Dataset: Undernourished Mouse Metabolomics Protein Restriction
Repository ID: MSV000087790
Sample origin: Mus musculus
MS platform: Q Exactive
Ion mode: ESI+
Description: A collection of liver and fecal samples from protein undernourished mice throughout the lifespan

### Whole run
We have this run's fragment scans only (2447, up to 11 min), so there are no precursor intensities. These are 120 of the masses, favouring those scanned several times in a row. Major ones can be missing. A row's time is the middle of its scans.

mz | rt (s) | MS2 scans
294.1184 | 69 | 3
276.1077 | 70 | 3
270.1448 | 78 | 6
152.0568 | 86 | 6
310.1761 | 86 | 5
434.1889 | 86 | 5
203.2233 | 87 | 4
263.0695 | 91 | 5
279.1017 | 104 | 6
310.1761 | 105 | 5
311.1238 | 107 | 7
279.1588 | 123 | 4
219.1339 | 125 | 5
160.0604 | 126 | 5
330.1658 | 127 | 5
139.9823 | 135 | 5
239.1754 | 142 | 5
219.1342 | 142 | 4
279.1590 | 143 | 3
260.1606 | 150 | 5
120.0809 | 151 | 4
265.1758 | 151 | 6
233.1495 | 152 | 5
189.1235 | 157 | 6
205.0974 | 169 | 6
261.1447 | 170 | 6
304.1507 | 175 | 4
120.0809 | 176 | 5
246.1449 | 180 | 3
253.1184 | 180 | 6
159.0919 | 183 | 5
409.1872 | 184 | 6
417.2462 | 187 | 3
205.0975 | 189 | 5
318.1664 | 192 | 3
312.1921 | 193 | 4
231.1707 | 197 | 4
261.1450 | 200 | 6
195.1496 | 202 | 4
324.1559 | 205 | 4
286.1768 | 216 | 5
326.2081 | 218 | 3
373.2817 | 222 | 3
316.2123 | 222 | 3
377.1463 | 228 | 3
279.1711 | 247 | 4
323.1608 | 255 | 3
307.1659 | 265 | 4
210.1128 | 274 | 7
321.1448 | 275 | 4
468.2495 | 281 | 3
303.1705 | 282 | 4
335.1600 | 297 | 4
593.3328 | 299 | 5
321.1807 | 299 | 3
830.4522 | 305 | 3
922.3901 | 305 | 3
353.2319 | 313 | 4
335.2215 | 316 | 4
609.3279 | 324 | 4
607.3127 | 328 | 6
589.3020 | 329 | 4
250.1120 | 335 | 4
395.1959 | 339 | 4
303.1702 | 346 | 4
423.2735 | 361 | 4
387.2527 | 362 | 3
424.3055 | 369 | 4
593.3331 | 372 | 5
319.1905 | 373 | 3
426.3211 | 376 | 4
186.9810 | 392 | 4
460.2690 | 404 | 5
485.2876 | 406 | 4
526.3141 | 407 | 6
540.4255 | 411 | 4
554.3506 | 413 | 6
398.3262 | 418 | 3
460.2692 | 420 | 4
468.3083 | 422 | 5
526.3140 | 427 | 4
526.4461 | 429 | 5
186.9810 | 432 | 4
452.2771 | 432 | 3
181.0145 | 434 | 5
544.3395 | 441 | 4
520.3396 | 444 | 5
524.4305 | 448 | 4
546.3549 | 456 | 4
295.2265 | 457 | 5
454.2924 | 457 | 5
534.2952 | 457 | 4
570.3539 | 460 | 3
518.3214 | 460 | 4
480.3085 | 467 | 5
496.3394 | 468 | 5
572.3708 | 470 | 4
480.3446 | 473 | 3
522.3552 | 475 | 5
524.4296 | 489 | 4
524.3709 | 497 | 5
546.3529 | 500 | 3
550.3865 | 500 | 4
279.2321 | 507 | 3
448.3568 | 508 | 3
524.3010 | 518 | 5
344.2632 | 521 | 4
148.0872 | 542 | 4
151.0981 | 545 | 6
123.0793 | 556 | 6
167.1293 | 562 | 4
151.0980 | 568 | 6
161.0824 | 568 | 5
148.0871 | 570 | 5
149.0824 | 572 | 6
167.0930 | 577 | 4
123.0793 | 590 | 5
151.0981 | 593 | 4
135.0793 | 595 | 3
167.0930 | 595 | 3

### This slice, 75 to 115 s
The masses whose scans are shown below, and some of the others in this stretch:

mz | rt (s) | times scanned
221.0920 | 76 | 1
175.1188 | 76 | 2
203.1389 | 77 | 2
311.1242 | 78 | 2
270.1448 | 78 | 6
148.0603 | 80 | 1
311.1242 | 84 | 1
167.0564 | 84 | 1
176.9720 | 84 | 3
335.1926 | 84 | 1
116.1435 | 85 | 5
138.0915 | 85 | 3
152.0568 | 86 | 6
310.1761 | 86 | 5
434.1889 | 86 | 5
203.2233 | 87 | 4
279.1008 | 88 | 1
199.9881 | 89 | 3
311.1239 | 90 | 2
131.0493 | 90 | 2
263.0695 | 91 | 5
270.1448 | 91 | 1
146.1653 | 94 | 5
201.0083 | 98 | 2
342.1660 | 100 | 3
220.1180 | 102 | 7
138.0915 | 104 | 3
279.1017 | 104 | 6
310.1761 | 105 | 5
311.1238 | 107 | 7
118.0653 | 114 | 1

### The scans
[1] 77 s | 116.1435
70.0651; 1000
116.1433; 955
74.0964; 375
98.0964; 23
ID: Best ion formula, uncertain: C7H18N+.

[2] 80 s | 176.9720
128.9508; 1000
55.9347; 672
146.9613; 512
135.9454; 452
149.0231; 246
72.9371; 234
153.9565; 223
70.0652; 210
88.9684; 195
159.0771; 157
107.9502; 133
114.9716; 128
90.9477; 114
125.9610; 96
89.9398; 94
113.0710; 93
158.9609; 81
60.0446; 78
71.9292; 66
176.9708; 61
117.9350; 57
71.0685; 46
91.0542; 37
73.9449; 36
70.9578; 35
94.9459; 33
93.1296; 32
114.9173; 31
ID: Reads as inorganic or metal-containing ion. (p = 0.80)

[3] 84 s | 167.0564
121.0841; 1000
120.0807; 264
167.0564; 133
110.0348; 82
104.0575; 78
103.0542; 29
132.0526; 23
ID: Ion formula C6H7N4O2+; adduct and structure open. A better scan would help confirm this. Some main peaks are unassigned, so the spectrum may be mixed.

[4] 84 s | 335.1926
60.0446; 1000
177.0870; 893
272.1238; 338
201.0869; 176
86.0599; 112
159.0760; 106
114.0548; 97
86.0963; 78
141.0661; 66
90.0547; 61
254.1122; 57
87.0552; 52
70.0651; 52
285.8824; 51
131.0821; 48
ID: Likely formula C13H23N3O6 ([M+NH4]+, ion C13H27N4O6+). (p = 0.82).
Peak assignments:
  272.1238 C11H18N3O5+
  254.1122 C11H16N3O4+
  201.0869 C8H13N2O4+
  177.0870 C6H13N2O4+
  159.0760 C6H11N2O3+
  141.0661 C6H9N2O2+
  131.0821 C5H11N2O2+
  114.0548 C5H8NO2+
  90.0547 C3H8NO2+
  87.0552 C3H7N2O+
  86.0963 C5H12N+
  86.0599 C4H8NO+
  70.0651 C4H8N+
  60.0446 C2H6NO+

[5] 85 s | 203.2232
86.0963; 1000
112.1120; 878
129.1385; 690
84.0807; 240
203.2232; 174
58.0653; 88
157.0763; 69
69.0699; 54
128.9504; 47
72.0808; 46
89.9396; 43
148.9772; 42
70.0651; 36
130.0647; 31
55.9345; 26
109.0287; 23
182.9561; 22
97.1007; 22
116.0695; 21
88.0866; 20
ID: [M+H]+ of C10H26N4, probably Spermine, NCCCNCCCCNCCCN. (p = 0.86).
Peak assignments:
  203.2232 C10H27N4+ (precursor)
  129.1385 C7H17N2+ (*CCCCNCCCN)
  86.0963 C5H12N+
  84.0807 C5H10N+
  72.0808 C4H10N+
  69.0699 C5H9+
  58.0653 C3H8N+
Chance of each structure for C10H26N4 [M+H]+:
  0.86 Spermine, NCCCNCCCCNCCCN
  0.14 not listed

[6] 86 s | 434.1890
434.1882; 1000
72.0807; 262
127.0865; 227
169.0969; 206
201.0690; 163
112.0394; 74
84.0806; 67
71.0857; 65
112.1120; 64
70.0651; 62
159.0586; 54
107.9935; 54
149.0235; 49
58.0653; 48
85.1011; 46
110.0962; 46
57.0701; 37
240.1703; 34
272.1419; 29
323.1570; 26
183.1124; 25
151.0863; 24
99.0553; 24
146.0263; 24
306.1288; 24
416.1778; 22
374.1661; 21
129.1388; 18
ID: Best ion formula, uncertain: C17H32N5O4S2+. (p = 0.64).
Peak assignments:
  434.1882 C17H32N5O4S2+ (precursor)
  416.1778 C17H30N5O3S2+ loss of H2O
  374.1661 C15H28N5O2S2+ loss of C2H4O2
  323.1570 C12H27N4O2S2+
  306.1288 C12H24N3O2S2+
  272.1419 C12H22N3O2S+
  240.1703 C12H22N3O2+
  183.1124 C9H15N2O2+
  169.0969 C8H13N2O2+
  159.0586 C6H11N2OS+
  151.0863 C8H11N2O+
  149.0235 C8H5O3+
  146.0263 C5H8NO2S+
  129.1388 C7H17N2+
  127.0865 C6H11N2O+
  112.1120 C7H14N+
  112.0394 C5H6NO2+
  110.0962 C7H12N+
  107.9935 C2H6NS2+
  99.0553 C4H7N2O+
  85.1011 C6H13+
  84.0806 C5H10N+
  72.0807 C4H10N+
  71.0857 C5H11+
  70.0651 C4H8N+
  58.0653 C3H8N+
  57.0701 C4H9+

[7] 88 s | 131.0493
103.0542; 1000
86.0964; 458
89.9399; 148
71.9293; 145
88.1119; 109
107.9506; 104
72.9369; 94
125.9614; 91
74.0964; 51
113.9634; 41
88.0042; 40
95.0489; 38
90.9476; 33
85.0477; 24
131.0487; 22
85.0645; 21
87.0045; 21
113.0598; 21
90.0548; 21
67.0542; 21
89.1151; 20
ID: Neutral losses: CO to 103.0542. Fragments with one fitting formula: 103.0542 C8H7+. No confident formula. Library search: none.

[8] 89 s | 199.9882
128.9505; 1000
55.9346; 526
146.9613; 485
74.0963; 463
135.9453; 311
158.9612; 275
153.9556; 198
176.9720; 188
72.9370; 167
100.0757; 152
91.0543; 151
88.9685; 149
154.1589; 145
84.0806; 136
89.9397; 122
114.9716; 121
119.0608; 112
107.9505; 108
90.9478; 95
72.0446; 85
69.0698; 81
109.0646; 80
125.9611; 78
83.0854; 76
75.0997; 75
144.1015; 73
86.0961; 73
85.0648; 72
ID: Reads as inorganic or metal-containing ion. (p = 0.80)

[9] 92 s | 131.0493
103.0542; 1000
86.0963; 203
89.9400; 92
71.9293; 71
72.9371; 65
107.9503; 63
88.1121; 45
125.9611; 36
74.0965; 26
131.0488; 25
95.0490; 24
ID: Putatively Cinnamic acid (C9H8O2, [M+H-H2O]+): c1cccc(C=CC(=O)O)c1.
Peak assignments:
  131.0488 C9H7O+ (precursor)
  103.0542 C8H7+ loss of CO

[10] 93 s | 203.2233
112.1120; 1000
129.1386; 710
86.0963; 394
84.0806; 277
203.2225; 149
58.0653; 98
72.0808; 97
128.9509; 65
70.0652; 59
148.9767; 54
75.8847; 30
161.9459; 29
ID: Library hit: Spermine; C10H26N4; [M+H]+; NCCCNCCCCNCCCN. Regioisomers cannot be ruled out by MS2.
Peak assignments:
  203.2225 C10H27N4+ (precursor)
  129.1386 C7H17N2+ (*CCCCNCCCN)
  84.0806 C5H10N+
  72.0808 C4H10N+
  70.0652 C4H8N+
  58.0653 C3H8N+

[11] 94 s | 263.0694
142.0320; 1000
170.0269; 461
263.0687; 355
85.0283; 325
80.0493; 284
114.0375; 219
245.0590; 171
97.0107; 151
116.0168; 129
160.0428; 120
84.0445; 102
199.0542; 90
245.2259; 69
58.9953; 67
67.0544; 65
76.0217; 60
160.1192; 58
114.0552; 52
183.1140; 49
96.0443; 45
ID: Ion formula C9H15N2O5S+; adduct and structure open. (p = 0.99).
Peak assignments:
  263.0687 C9H15N2O5S+ (precursor)
  245.0590 C9H13N2O4S+ loss of H2O
  199.0542 C8H11N2O2S+ loss of CH2O2 + H2O
  170.0269 C7H8NO2S+ loss of C2H7NO3
  160.0428 C6H10NO2S+
  142.0320 C6H8NOS+
  116.0168 C4H6NOS+
  114.0552 C5H8NO2+
  114.0375 C5H8NS+
  97.0107 C5H5S+
  96.0443 C5H6NO+
  85.0283 C4H5O2+
  84.0445 C4H6NO+
  80.0493 C5H6N+
  76.0217 C2H6NS+
  67.0544 C5H7+
  58.9953 C2H3S+
Chance of each structure for C9H16N2O6S [M+H-H2O]+:
  0.16 O=C(O)CCC(O)NC(CS)C(=O)NCC(=O)O (in silico)
  0.84 not listed

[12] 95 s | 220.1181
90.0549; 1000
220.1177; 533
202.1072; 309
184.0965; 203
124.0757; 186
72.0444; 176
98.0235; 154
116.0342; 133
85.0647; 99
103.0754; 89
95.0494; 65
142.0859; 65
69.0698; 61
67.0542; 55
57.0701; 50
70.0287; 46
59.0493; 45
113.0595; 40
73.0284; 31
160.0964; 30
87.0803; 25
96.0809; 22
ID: C9H17NO5, seen as [M+H]+. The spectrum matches pantothenic acid, CC(C)(CO)C(O)C(=O)NCCC(=O)O (MSI level 2).
Peak assignments:
  220.1177 C9H18NO5+ (precursor)
  202.1072 C9H16NO4+ loss of H2O
  184.0965 C9H14NO3+ loss of 2 H2O
  160.0964 C7H14NO3+ (*CNC(=O)C(O)C(C)(C)CO)
  142.0859 C7H12NO2+ loss of C2H6O3
  124.0757 C7H10NO+
  116.0342 C4H6NO3+ (*C(=O)NCCC(=O)O)
  113.0595 C6H9O2+
  103.0754 C5H11O2+ (*C(O)C(C)(C)CO)
  98.0235 C4H4NO2+
  96.0809 C6H10N+
  95.0494 C6H7O+
  90.0549 C3H8NO2+
  87.0803 C5H11O+
  85.0647 C5H9O+
  73.0284 C3H5O2+
  72.0444 C3H6NO+
  70.0287 C3H4NO+
  69.0698 C5H9+
  67.0542 C5H7+
  59.0493 C3H7O+
  57.0701 C4H9+

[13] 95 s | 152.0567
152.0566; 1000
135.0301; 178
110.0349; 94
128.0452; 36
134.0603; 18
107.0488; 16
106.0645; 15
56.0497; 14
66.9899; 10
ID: Ion formula C5H6N5O+; adduct and structure open. (p = 1.00).
Peak assignments:
  152.0566 C5H6N5O+ (precursor)
  135.0301 C5H3N4O+ loss of NH3
  110.0349 C4H4N3O+ loss of CH2N2
  56.0497 C3H6N+ loss of C2N4O

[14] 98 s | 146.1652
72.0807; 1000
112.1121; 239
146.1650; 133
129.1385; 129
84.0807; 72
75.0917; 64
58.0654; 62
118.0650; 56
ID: [M+H]+ of spermidine (C7H19N3); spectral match. NCCCCNCCCN.
Peak assignments:
  146.1650 C7H20N3+ (precursor)
  129.1385 C7H17N2+ loss of NH3
  75.0917 C3H11N2+ loss of C4H9N
  72.0807 C4H10N+ (*CCCCN)
  58.0654 C3H8N+ loss of C4H12N2

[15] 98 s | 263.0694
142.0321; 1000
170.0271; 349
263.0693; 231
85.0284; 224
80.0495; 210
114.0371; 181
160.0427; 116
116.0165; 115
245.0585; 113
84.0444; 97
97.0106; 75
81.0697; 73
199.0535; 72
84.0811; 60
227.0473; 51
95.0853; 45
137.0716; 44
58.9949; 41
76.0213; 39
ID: Ion formula C9H15N2O5S+; adduct and structure open. (p = 0.99).
Peak assignments:
  263.0693 C9H15N2O5S+ (precursor)
  245.0585 C9H13N2O4S+ loss of H2O
  227.0473 C9H11N2O3S+ loss of 2 H2O
  199.0535 C8H11N2O2S+ loss of CH2O2 + H2O
  170.0271 C7H8NO2S+ loss of C2H7NO3
  160.0427 C6H10NO2S+
  142.0321 C6H8NOS+
  137.0716 C7H9N2O+
  116.0165 C4H6NOS+
  114.0371 C5H8NS+
  97.0106 C5H5S+
  95.0853 C7H11+
  85.0284 C4H5O2+
  84.0811 C5H10N+
  84.0444 C4H6NO+
  81.0697 C6H9+
  80.0495 C5H6N+
  58.9949 C2H3S+
Chance of each structure for C9H16N2O6S [M+H-H2O]+:
  0.16 O=C(O)CCC(O)NC(CS)C(=O)NCC(=O)O (in silico)
  0.84 not listed

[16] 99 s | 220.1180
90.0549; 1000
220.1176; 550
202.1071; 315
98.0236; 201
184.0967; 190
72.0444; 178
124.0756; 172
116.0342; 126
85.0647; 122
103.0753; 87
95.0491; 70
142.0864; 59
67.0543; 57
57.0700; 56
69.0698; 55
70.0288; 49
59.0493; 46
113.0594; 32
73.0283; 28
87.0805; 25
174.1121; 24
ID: C9H17NO5, seen as [M+H]+. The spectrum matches pantothenic acid, CC(C)(CO)C(O)C(=O)NCCC(=O)O (MSI level 2).
Peak assignments:
  220.1176 C9H18NO5+ (precursor)
  202.1071 C9H16NO4+ loss of H2O
  184.0967 C9H14NO3+ loss of 2 H2O
  174.1121 C8H16NO3+ loss of CH2O2
  142.0864 C7H12NO2+ loss of C2H6O3
  124.0756 C7H10NO+
  116.0342 C4H6NO3+ (*C(=O)NCCC(=O)O)
  113.0594 C6H9O2+
  103.0753 C5H11O2+ (*C(O)C(C)(C)CO)
  98.0236 C4H4NO2+
  95.0491 C6H7O+
  90.0549 C3H8NO2+
  87.0805 C5H11O+
  85.0647 C5H9O+
  73.0283 C3H5O2+
  72.0444 C3H6NO+
  70.0288 C3H4NO+
  69.0698 C5H9+
  67.0543 C5H7+
  59.0493 C3H7O+
  57.0700 C4H9+

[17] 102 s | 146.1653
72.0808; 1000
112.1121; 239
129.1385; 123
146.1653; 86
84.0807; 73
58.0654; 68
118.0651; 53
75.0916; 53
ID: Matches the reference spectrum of spermidine. Formula C7H19N3, ion [M+H]+, structure NCCCCNCCCN. A positional isomer or stereoisomer could give the same spectrum.
Peak assignments:
  146.1653 C7H20N3+ (precursor)
  129.1385 C7H17N2+ loss of NH3
  75.0916 C3H11N2+ loss of C4H9N
  72.0808 C4H10N+ (*CCCCN)
  58.0654 C3H8N+ loss of C4H12N2

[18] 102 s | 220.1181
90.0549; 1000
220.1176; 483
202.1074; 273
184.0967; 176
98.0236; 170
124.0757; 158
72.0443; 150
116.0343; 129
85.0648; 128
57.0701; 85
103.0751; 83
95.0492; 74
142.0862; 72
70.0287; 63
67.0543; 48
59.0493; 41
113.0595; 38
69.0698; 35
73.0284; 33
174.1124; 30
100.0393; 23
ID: [M+H]+ of pantothenic acid (C9H17NO5); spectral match. C(CC(=O)O)NC(=O)C(O)C(C)(C)CO.
Peak assignments:
  220.1176 C9H18NO5+ (precursor)
  202.1074 C9H16NO4+ loss of H2O
  184.0967 C9H14NO3+ loss of 2 H2O
  174.1124 C8H16NO3+ loss of CH2O2
  142.0862 C7H12NO2+ loss of C2H6O3
  124.0757 C7H10NO+
  116.0343 C4H6NO3+ (*C(=O)NCCC(=O)O)
  113.0595 C6H9O2+
  103.0751 C5H11O2+ (*C(O)C(C)(C)CO)
  100.0393 C4H6NO2+
  98.0236 C4H4NO2+
  95.0492 C6H7O+
  90.0549 C3H8NO2+
  85.0648 C5H9O+
  73.0284 C3H5O2+
  72.0443 C3H6NO+
  70.0287 C3H4NO+
  69.0698 C5H9+
  67.0543 C5H7+
  59.0493 C3H7O+
  57.0701 C4H9+

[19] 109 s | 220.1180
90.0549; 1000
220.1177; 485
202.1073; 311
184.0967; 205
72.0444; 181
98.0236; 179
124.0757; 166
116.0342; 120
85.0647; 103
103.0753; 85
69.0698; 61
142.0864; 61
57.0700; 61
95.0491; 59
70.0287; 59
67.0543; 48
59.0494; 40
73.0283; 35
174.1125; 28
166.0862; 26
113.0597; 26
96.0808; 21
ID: pantothenic acid, C9H17NO5, [M+H]+, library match (level 2). SMILES CC(C)(CO)C(O)C(=O)NCCC(=O)O.
Peak assignments:
  220.1177 C9H18NO5+ (precursor)
  202.1073 C9H16NO4+ loss of H2O
  184.0967 C9H14NO3+ loss of 2 H2O
  174.1125 C8H16NO3+ loss of CH2O2
  166.0862 C9H12NO2+ loss of 3 H2O
  142.0864 C7H12NO2+ loss of C2H6O3
  124.0757 C7H10NO+
  116.0342 C4H6NO3+ (*C(=O)NCCC(=O)O)
  113.0597 C6H9O2+
  103.0753 C5H11O2+ (*C(O)C(C)(C)CO)
  98.0236 C4H4NO2+
  96.0808 C6H10N+
  95.0491 C6H7O+
  90.0549 C3H8NO2+
  85.0647 C5H9O+
  73.0283 C3H5O2+
  72.0444 C3H6NO+
  70.0287 C3H4NO+
  69.0698 C5H9+
  67.0543 C5H7+
  59.0494 C3H7O+
  57.0700 C4H9+

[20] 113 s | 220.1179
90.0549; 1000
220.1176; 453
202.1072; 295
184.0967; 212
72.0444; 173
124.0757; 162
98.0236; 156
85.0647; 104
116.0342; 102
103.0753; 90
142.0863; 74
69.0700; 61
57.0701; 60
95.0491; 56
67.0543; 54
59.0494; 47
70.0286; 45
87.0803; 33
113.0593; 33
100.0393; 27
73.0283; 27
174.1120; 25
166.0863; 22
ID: Putatively pantothenic acid (C9H17NO5, [M+H]+): CC(C)(CO)C(O)C(=O)NCCC(=O)O.
Peak assignments:
  220.1176 C9H18NO5+ (precursor)
  202.1072 C9H16NO4+ loss of H2O
  184.0967 C9H14NO3+ loss of 2 H2O
  174.1120 C8H16NO3+ loss of CH2O2
  166.0863 C9H12NO2+ loss of 3 H2O
  142.0863 C7H12NO2+ loss of C2H6O3
  124.0757 C7H10NO+
  116.0342 C4H6NO3+ (*C(=O)NCCC(=O)O)
  113.0593 C6H9O2+
  103.0753 C5H11O2+ (*C(O)C(C)(C)CO)
  100.0393 C4H6NO2+
  98.0236 C4H4NO2+
  95.0491 C6H7O+
  90.0549 C3H8NO2+
  87.0803 C5H11O+
  85.0647 C5H9O+
  73.0283 C3H5O2+
  72.0444 C3H6NO+
  70.0286 C3H4NO+
  69.0700 C5H9+
  67.0543 C5H7+
  59.0494 C3H7O+
  57.0701 C4H9+

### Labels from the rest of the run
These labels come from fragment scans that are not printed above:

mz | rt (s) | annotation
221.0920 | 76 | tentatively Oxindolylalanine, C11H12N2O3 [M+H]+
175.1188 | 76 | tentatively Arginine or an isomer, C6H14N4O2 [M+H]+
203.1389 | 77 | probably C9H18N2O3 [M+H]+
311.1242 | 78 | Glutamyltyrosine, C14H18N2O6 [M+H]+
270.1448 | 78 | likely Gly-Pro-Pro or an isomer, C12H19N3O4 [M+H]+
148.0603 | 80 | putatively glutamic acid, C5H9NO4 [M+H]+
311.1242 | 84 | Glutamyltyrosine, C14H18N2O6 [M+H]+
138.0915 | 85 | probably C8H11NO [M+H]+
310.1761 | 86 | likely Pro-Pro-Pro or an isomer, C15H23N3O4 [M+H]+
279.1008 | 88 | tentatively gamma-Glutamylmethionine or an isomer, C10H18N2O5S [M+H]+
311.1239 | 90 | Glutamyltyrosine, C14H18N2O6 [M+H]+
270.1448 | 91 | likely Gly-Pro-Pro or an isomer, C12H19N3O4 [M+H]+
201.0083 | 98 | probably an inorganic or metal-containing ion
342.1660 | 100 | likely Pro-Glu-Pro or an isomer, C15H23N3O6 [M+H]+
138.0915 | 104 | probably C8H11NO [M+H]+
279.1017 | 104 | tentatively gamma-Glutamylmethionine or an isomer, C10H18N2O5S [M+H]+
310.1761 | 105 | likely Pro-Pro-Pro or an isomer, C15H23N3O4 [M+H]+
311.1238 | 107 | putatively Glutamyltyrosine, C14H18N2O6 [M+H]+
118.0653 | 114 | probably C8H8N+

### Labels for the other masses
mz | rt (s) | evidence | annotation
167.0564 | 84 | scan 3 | probably C6H7N4O2+ (the spectrum may be mixed)
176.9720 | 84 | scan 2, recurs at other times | probably an inorganic or metal-containing ion (perhaps background, or a peak's tail)
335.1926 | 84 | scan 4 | probably C13H23N3O6 [M+NH4]+
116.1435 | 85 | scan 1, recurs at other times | tentatively C7H18N+ (perhaps background, or a peak's tail)
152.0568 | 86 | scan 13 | C5H6N5O+
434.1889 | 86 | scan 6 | tentatively C17H32N5O4S2+
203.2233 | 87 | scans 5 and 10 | likely Spermine, C10H26N4 [M+H]+
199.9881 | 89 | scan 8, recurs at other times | probably an inorganic or metal-containing ion (perhaps background, or a peak's tail)
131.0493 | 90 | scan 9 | putatively Cinnamic acid, C9H8O2 [M+H-H2O]+
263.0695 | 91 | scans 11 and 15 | C9H15N2O5S+
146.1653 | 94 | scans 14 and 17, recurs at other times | putatively spermidine, C7H19N3 [M+H]+ (perhaps background, or a peak's tail)
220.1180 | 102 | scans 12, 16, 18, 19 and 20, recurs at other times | putatively pantothenic acid, C9H17NO5 [M+H]+ (perhaps background, or a peak's tail)